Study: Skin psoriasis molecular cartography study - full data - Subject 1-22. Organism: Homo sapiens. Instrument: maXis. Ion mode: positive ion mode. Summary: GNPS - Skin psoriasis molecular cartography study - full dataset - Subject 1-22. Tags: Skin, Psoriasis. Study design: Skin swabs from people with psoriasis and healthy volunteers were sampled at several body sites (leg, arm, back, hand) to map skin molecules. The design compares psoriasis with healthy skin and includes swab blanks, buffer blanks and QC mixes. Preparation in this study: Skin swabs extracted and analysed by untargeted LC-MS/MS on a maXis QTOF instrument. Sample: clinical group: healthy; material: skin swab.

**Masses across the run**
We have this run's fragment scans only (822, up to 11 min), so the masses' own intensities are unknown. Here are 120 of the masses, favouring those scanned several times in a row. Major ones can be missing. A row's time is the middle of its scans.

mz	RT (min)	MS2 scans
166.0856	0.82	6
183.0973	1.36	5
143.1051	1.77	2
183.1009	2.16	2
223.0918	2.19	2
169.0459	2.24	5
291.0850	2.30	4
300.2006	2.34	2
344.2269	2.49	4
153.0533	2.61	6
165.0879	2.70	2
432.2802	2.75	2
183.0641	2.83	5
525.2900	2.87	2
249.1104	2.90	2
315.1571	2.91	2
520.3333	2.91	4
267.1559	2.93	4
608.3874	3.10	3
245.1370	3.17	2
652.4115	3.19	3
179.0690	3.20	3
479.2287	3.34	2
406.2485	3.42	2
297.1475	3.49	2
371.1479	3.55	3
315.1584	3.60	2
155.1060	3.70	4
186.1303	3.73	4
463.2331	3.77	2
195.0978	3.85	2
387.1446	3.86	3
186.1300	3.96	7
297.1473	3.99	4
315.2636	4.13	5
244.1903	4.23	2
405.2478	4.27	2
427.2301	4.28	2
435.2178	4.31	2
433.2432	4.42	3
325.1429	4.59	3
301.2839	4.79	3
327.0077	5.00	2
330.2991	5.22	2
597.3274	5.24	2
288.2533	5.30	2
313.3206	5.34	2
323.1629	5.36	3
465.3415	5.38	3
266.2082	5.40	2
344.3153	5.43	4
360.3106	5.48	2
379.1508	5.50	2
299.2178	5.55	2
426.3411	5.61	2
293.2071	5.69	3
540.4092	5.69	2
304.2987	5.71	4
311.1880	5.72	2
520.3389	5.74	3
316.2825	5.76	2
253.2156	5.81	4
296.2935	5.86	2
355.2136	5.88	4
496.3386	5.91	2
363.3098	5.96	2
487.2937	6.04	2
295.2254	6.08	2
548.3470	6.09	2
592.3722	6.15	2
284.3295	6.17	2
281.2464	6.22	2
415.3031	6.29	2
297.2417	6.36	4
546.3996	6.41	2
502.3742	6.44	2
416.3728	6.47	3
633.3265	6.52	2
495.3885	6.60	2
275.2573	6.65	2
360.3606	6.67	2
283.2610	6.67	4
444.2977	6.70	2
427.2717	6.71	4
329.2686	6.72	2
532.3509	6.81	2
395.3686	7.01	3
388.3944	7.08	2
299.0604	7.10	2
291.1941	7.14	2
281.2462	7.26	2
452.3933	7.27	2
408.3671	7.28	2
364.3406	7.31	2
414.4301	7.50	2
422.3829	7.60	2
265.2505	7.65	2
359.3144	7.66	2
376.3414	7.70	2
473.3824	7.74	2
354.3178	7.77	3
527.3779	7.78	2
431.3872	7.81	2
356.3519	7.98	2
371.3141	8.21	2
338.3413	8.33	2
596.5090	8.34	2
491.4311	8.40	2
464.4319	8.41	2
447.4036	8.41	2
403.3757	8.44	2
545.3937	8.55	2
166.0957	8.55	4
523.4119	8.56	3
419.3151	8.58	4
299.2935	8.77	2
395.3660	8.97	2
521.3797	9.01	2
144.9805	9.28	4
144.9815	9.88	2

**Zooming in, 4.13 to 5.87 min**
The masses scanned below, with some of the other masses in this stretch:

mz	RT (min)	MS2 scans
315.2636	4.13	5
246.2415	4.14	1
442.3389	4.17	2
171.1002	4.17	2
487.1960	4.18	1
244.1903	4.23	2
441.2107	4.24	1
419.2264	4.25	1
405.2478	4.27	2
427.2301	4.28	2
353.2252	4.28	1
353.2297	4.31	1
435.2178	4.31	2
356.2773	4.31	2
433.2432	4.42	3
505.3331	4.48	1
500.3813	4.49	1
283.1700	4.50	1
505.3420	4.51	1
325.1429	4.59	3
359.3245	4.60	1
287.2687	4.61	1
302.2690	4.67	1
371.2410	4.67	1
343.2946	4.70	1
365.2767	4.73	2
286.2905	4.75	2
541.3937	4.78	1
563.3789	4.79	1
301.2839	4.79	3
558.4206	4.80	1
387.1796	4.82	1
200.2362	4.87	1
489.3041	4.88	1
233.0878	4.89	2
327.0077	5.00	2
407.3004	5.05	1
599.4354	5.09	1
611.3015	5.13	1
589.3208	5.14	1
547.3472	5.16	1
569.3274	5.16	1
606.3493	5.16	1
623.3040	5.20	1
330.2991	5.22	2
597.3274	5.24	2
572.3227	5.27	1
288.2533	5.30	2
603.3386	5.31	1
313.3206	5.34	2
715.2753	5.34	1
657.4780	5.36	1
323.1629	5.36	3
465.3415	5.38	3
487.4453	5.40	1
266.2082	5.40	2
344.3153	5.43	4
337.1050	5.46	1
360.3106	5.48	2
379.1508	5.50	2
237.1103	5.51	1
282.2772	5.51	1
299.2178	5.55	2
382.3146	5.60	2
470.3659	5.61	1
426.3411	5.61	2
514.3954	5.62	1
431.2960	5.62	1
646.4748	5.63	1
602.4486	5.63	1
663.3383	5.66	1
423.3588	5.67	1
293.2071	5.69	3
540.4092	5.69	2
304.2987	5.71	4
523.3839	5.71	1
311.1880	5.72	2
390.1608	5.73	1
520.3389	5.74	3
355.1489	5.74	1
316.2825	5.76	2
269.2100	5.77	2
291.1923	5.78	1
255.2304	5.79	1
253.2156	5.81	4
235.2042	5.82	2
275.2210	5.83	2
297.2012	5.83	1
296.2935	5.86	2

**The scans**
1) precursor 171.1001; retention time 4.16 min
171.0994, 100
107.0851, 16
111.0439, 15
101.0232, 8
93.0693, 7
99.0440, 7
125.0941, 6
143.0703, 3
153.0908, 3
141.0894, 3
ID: Losses from the precursor: CH2O to 141.0894, CH2O2 to 125.0941. Small ions: 107.0851 C8H11+, 101.0232 C4H5O3+, 93.0693 C7H9+. Formula: undetermined. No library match.

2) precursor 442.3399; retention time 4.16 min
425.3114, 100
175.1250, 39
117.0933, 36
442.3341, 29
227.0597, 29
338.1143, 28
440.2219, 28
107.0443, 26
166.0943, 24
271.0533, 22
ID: Ion formula probably C21H48NO8+. A better scan would help confirm this. Much of the strong signal is not assigned to this ion.

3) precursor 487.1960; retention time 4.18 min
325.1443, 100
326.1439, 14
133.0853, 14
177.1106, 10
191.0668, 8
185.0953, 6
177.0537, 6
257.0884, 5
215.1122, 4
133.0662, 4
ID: Ion formula probably C24H32NaO9+. A better scan would help confirm this. Confidence 0.76.
Annotated peaks:
  133.0853 C6H13O3+
  177.0537 C10H9O3+
  177.1106 C8H17O4+
  185.0953 C13H13O+
  191.0668 C9H12NaO3+
  325.1443 C20H21O4+

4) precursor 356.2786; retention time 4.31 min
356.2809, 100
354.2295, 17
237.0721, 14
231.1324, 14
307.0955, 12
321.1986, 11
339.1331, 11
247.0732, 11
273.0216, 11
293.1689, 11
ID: Ion formula probably C20H38NO4+. A better scan would help confirm this. Much of the strong signal is not assigned to this ion.

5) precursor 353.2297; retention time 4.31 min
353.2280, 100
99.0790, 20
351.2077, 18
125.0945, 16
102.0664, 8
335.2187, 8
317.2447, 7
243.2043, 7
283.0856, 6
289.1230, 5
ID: Ion formula probably C20H33O5+. A better scan would help confirm this.

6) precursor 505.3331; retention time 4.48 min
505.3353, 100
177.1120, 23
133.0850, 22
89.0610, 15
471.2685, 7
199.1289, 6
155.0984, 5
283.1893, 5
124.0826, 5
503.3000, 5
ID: Ion formula probably C24H50NaO9+. This ion alone may not settle the call.

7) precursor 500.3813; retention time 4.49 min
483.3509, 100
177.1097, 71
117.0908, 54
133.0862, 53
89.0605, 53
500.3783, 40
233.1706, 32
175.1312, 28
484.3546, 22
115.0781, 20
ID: Likely PPG (8), CC(O)COC(C)COC(C)COC(C)COC(C)COC(C)COC(C)COC(C)CO or a close isomer (C24H50O9, [M+NH4]+). A better scan would help confirm this. Confidence 0.83.
Ranked candidates for C24H50O9 [M+NH4]+:
  PPG (8), CC(O)COC(C)COC(C)COC(C)COC(C)COC(C)COC(C)COC(C)CO 37%
  CC(O)COC(C)COC(C)COC(C)COCC(C)OCC(C)OCC(C)OCC(C)O 6%
  OCCCOCCCOCCCOCCCOCCCOCCCOCCCOCCCO 3%
  something else 54%
Annotated peaks:
  89.0605 C4H9O2+
  117.0908 C6H13O2+
  133.0862 C6H13O3+
  175.1312 C9H19O3+
  483.3509 C24H51O9+ loss of NH3
  500.3783 C24H54NO9+ precursor

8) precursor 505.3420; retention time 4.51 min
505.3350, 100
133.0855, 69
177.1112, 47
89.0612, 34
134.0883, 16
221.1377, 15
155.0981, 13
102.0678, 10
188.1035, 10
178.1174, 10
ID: Formula: undetermined. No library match.

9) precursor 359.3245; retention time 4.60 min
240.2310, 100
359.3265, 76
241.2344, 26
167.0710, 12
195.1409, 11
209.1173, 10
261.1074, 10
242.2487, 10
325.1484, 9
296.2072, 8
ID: [M]+ of C20H43N2O3; a weak lead is CCCCCCCCCCCC(=O)NCCC[N+](C)(C)CC(O)CO or something close to it. Confidence 0.66. Likely class: Fatty Acyls. A better scan would help confirm this.
Annotated peaks:
  240.2310 C15H30NO+
  242.2487 C15H32NO+
  359.3265 C20H43N2O3+ precursor

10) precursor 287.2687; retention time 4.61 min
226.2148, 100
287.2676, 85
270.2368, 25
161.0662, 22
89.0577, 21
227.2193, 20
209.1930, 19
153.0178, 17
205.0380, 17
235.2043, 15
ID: Ion formula probably C16H35N2O2+.

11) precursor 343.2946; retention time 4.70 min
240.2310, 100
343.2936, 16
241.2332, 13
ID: Ion formula C19H39N2O3+; adduct and structure open. Confidence 1.00. Likely class: Carboxylic acids and derivatives.
Annotated peaks:
  240.2310 C15H30NO+
  343.2936 C19H39N2O3+ precursor

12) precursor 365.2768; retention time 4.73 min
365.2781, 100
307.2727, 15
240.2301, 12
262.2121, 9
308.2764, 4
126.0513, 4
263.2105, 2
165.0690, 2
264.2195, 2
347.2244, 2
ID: Likely Lauramidopropyl betaine, CCCCCCCCCCCC(=O)NCCC[N+](C)(C)CC(=O)[O-] or a close isomer (C19H38N2O3, [M+Na]+). Confidence 0.88. Likely class: Carboxylic acids and derivatives.
Annotated peaks:
  126.0513 C4H9NNaO2+
  240.2301 C15H30NO+
  262.2121 C15H29NNaO+
  365.2781 C19H38N2NaO3+ precursor

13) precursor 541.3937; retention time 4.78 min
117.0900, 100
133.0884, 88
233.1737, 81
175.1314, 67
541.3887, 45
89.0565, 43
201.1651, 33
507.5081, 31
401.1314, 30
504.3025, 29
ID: Ion formula probably C27H57O10+. Much of the strong signal is not assigned to this ion.

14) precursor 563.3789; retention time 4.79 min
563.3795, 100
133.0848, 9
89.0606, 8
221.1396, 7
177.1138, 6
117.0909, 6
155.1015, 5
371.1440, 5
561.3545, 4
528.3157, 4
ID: Ion formula probably C27H56NaO10+. This ion alone may not settle the call.

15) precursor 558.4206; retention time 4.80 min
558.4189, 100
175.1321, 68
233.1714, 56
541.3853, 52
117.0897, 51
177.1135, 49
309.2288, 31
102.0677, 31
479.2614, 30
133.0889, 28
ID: Ion formula probably C27H60NO10+. This ion alone may not settle the call.

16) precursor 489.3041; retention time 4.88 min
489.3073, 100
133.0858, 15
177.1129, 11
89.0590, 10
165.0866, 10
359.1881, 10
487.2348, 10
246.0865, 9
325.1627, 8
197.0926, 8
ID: Ion formula probably C25H45O9+. The call may need more than this one scan.

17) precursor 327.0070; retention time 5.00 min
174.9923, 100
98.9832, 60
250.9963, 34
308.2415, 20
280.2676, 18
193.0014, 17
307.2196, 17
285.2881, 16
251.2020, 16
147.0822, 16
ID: Ion formula C9H19Cl3O4P+; adduct and structure open. Much of the strong signal is not assigned to this ion.

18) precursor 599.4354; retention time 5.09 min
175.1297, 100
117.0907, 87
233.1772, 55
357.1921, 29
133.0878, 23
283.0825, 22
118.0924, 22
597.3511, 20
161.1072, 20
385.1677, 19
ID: Ion formula probably C30H63O11+. A better scan would help confirm this. Much of the strong signal is not assigned to this ion.

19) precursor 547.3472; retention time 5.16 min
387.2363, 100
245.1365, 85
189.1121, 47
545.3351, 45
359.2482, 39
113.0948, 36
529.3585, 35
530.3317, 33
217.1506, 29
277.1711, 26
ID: Ion formula probably C28H51O10+. A better scan would help confirm this.

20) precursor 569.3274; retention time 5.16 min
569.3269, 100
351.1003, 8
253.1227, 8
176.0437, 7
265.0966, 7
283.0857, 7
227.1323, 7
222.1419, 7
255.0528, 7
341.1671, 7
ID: Ion formula probably C28H50NaO10+. This ion alone may not settle the call.

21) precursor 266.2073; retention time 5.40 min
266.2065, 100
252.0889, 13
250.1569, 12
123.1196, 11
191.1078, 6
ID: Ion formula probably C14H29NNaO2+. This ion alone may not settle the call.

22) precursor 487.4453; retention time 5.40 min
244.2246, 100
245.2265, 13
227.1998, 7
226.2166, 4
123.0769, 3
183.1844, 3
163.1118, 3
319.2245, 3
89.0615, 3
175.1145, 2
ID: Ion formula C28H59N2O4+; adduct and structure open. Confidence 0.93.
Annotated peaks:
  226.2166 C14H28NO+
  227.1998 C14H27O2+
  244.2246 C14H30NO2+

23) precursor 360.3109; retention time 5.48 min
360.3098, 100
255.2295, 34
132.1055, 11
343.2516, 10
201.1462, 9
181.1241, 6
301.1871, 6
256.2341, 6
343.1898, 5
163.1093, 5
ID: Ion formula probably C20H42NO4+.

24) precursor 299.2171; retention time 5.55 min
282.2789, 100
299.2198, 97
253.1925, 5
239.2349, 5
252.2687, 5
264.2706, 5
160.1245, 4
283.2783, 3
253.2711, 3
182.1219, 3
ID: Ion formula probably C15H32NaO4+. This ion alone may not settle the call. Much of the strong signal is not assigned to this ion.

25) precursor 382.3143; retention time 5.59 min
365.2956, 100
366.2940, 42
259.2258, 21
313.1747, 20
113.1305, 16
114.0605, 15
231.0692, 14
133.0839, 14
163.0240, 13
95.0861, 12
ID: Ion formula C19H44NO6+; adduct and structure open. A better scan would help confirm this. Much of the strong signal is not assigned to this ion.

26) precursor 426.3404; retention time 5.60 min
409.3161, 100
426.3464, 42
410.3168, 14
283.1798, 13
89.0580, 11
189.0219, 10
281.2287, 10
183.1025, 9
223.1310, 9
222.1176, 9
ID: Ion C21H48NO7+, likely [M+NH4]+ of C21H44O7; structure open. Confidence 0.80. Likely class: Organooxygen compounds. A better scan would help confirm this.
Ranked candidates for C21H44O7 [M+NH4]+:
  CCCCCCCCCOCCOCCOCCOCCOCCOCCO 24%
  something else 76%
Annotated peaks:
  223.1310 C13H19O3+
  409.3161 C21H45O7+ loss of NH3

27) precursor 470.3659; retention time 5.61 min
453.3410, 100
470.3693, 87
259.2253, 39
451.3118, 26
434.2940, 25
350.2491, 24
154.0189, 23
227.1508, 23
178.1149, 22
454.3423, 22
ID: Ion formula probably C23H52NO8+. A better scan would help confirm this. Much of the strong signal is not assigned to this ion.

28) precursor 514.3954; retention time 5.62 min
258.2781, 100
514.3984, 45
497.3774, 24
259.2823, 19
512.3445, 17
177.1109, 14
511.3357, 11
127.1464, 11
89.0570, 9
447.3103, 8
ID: Ion formula probably C25H56NO9+. A better scan would help confirm this. Confidence 0.87.
Annotated peaks:
  177.1109 C8H17O4+
  258.2781 C16H36NO+
  514.3984 C25H56NO9+ precursor

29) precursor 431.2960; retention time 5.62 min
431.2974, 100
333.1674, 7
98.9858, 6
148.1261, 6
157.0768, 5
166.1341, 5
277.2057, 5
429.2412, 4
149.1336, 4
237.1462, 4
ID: Comes out with scan 26, and the two masses fit one molecule, C21H44O7, as [M+NH4]+ there and [M+Na]+ here. The ion is then C21H44NaO7+.

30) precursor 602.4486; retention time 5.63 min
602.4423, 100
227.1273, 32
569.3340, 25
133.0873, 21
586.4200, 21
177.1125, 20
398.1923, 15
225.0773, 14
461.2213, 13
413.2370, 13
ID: Formula: undetermined. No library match.

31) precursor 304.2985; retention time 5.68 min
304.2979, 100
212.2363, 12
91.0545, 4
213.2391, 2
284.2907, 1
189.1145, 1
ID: Benzododecinium, CCCCCCCCCCCC[N+](C)(C)Cc1ccccc1 or a close isomer (C21H38N, [M]+). Confidence 0.96. Likely class: Benzene and substituted derivatives.
Annotated peaks:
  91.0545 C7H7+
  212.2363 C14H30N+ loss of C7H8
  304.2979 C21H38N+ precursor

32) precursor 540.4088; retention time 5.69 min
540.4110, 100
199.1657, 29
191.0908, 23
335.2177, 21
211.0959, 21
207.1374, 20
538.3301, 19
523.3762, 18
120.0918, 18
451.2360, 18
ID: Ion formula probably C27H58NO9+. A better scan would help confirm this.

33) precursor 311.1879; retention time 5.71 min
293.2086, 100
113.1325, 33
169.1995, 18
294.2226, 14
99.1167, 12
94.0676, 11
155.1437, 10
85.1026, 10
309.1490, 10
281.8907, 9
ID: Ion formula probably C14H31O5S+. This ion alone may not settle the call. Much of the strong signal is not assigned to this ion.

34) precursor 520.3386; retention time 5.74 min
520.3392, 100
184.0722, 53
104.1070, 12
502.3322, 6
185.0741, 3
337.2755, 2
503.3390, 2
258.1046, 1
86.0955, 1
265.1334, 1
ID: LPC 18:2, C26H50NO7P, [M+H]+; lysophosphatidylcholine by its class-specific fragments.
Annotated peaks:
  104.1070 C5H14NO+
  184.0722 C5H15NO4P+
  520.3392 C26H51NO7P+ precursor

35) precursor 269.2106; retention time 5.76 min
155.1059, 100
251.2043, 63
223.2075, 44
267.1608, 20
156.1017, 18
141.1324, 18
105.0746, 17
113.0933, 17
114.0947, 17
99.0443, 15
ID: Ion formula probably C16H29O3+.

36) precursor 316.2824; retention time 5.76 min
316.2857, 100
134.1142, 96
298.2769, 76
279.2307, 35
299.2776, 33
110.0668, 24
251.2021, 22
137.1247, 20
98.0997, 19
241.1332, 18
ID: Ion formula C18H38NO3+; adduct and structure open. A better scan would help confirm this. Much of the strong signal is not assigned to this ion.

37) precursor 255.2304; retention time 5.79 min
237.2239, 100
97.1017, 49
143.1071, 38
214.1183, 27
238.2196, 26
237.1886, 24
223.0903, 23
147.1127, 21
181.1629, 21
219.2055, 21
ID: Ion formula C16H31O2+; adduct and structure open. A better scan would help confirm this. Much of the strong signal is not assigned to this ion.

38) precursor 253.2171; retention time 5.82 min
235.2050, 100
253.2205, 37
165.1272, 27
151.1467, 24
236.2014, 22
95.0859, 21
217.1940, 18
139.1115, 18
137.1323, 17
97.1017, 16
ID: Ion formula C16H29O2+; adduct and structure open. Confidence 0.91.
Annotated peaks:
  95.0859 C7H11+
  97.1017 C7H13+
  137.1323 C10H17+
  139.1115 C9H15O+
  151.1467 C11H19+
  165.1272 C11H17O+ loss of C5H12O
  217.1940 C16H25+ loss of 2 H2O
  235.2050 C16H27O+ loss of H2O

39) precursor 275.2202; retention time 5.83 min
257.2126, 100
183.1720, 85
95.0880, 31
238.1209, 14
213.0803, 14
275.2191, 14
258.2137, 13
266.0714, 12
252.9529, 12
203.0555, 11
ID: Ion formula C15H31O4+; adduct and structure open. A better scan would help confirm this. Much of the strong signal is not assigned to this ion.

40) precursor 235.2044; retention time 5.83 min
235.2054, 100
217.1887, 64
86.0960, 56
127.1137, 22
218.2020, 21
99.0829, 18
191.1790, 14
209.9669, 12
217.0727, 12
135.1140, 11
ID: Formula: undetermined. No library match.

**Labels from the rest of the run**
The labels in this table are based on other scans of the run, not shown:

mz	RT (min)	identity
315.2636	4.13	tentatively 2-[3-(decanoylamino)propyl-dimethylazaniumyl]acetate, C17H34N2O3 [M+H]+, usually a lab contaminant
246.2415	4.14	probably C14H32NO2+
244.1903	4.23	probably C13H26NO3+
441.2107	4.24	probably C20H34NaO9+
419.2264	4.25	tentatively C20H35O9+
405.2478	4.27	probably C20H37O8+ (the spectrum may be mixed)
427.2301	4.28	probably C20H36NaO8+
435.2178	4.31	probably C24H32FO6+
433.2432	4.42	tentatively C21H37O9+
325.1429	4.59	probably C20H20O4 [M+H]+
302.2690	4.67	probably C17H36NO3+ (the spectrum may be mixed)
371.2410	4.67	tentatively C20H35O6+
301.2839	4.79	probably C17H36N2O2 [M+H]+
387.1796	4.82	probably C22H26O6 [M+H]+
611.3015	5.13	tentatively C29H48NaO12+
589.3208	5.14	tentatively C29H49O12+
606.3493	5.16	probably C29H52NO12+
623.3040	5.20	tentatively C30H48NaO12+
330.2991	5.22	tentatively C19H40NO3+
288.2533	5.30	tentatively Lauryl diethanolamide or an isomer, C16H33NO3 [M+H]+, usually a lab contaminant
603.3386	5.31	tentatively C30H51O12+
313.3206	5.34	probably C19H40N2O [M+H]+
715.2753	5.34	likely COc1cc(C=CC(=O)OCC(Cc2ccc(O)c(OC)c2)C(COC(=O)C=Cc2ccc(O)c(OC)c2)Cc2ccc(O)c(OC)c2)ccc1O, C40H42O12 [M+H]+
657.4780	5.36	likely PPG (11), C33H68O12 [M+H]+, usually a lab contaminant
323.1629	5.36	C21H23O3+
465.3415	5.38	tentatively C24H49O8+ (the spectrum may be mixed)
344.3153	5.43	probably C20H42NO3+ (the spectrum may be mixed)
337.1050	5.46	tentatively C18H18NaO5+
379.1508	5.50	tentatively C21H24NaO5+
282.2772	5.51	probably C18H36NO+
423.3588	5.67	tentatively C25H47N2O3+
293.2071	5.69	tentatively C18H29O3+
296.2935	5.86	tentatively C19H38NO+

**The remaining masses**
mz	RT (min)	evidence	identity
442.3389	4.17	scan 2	tentatively C21H48NO8+ (the spectrum may be mixed)
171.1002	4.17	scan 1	unknown
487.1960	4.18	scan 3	tentatively C24H32NaO9+
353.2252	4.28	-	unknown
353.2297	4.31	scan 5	tentatively C20H33O5+
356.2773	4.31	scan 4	tentatively C20H38NO4+ (the spectrum may be mixed)
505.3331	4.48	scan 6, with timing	probably [M+Na]+ of the molecule that gives 500.3813 (likely PPG (8) or an isomer), usually a lab contaminant
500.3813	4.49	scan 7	likely PPG (8) or an isomer, C24H50O9 [M+NH4]+, usually a lab contaminant
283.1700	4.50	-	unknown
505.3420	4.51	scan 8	unknown
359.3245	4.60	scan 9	tentatively CCCCCCCCCCCC(=O)NCCC[N+](C)(C)CC(O)CO or an isomer, C20H43N2O3 [M]+, usually a lab contaminant
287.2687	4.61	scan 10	tentatively C16H35N2O2+
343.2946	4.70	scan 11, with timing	probably [M+H]+ of the molecule that gives 365.2767 (likely Lauramidopropyl betaine or an isomer), usually a lab contaminant
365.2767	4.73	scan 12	likely Lauramidopropyl betaine or an isomer, C19H38N2O3 [M+Na]+, usually a lab contaminant
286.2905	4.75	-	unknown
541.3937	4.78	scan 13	tentatively C27H57O10+ (the spectrum may be mixed)
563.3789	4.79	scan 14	tentatively C27H56NaO10+
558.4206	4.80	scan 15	tentatively C27H60NO10+
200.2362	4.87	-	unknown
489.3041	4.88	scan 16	tentatively C25H45O9+
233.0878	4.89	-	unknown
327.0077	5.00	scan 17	probably C9H19Cl3O4P+ (the spectrum may be mixed)
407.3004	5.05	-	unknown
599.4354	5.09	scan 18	tentatively C30H63O11+ (the spectrum may be mixed)
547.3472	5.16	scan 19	tentatively C28H51O10+
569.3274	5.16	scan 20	tentatively C28H50NaO10+
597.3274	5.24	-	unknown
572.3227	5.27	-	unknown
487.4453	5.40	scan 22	C28H59N2O4+
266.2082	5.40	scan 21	tentatively C14H29NNaO2+
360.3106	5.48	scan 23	tentatively C20H42NO4+
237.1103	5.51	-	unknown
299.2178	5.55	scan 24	tentatively C15H32NaO4+ (the spectrum may be mixed)
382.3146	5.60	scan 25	probably C19H44NO6+ (the spectrum may be mixed)
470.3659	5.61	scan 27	tentatively C23H52NO8+ (the spectrum may be mixed)
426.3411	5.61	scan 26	probably C21H44O7 [M+NH4]+
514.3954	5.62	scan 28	tentatively C25H56NO9+
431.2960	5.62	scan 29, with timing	probably [M+Na]+ of the molecule that gives 426.3411 (C21H44O7)
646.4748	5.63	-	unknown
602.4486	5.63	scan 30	unknown
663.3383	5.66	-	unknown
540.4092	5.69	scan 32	tentatively C27H58NO9+
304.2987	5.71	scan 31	Benzododecinium or an isomer, C21H38N [M]+, usually a lab contaminant
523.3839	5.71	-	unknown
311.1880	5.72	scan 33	tentatively C14H31O5S+ (the spectrum may be mixed)
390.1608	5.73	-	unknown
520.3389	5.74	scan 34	LPC 18:2, C26H50NO7P [M+H]+
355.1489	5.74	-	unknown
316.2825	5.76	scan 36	probably C18H38NO3+ (the spectrum may be mixed)
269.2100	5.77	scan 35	tentatively C16H29O3+
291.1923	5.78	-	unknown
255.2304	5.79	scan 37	probably C16H31O2+ (the spectrum may be mixed)
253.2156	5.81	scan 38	C16H29O2+
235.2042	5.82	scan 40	unknown
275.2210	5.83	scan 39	probably C15H31O4+ (the spectrum may be mixed)
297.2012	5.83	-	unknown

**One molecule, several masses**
- At 4.49 min, 2 masses probably come from one molecule, likely PPG (8) or an isomer (C24H50O9), usually a lab contaminant: 500.3813 [M+NH4]+ and 505.3331 [M+Na]+.
- At 4.73 min, 2 masses probably come from one molecule, likely Lauramidopropyl betaine or an isomer (C19H38N2O3), usually a lab contaminant: 365.2767 [M+Na]+ and 343.2946 [M+H]+.
- At 5.61 min, 2 masses probably come from one molecule, C21H44O7: 426.3411 [M+NH4]+ and 431.2960 [M+Na]+.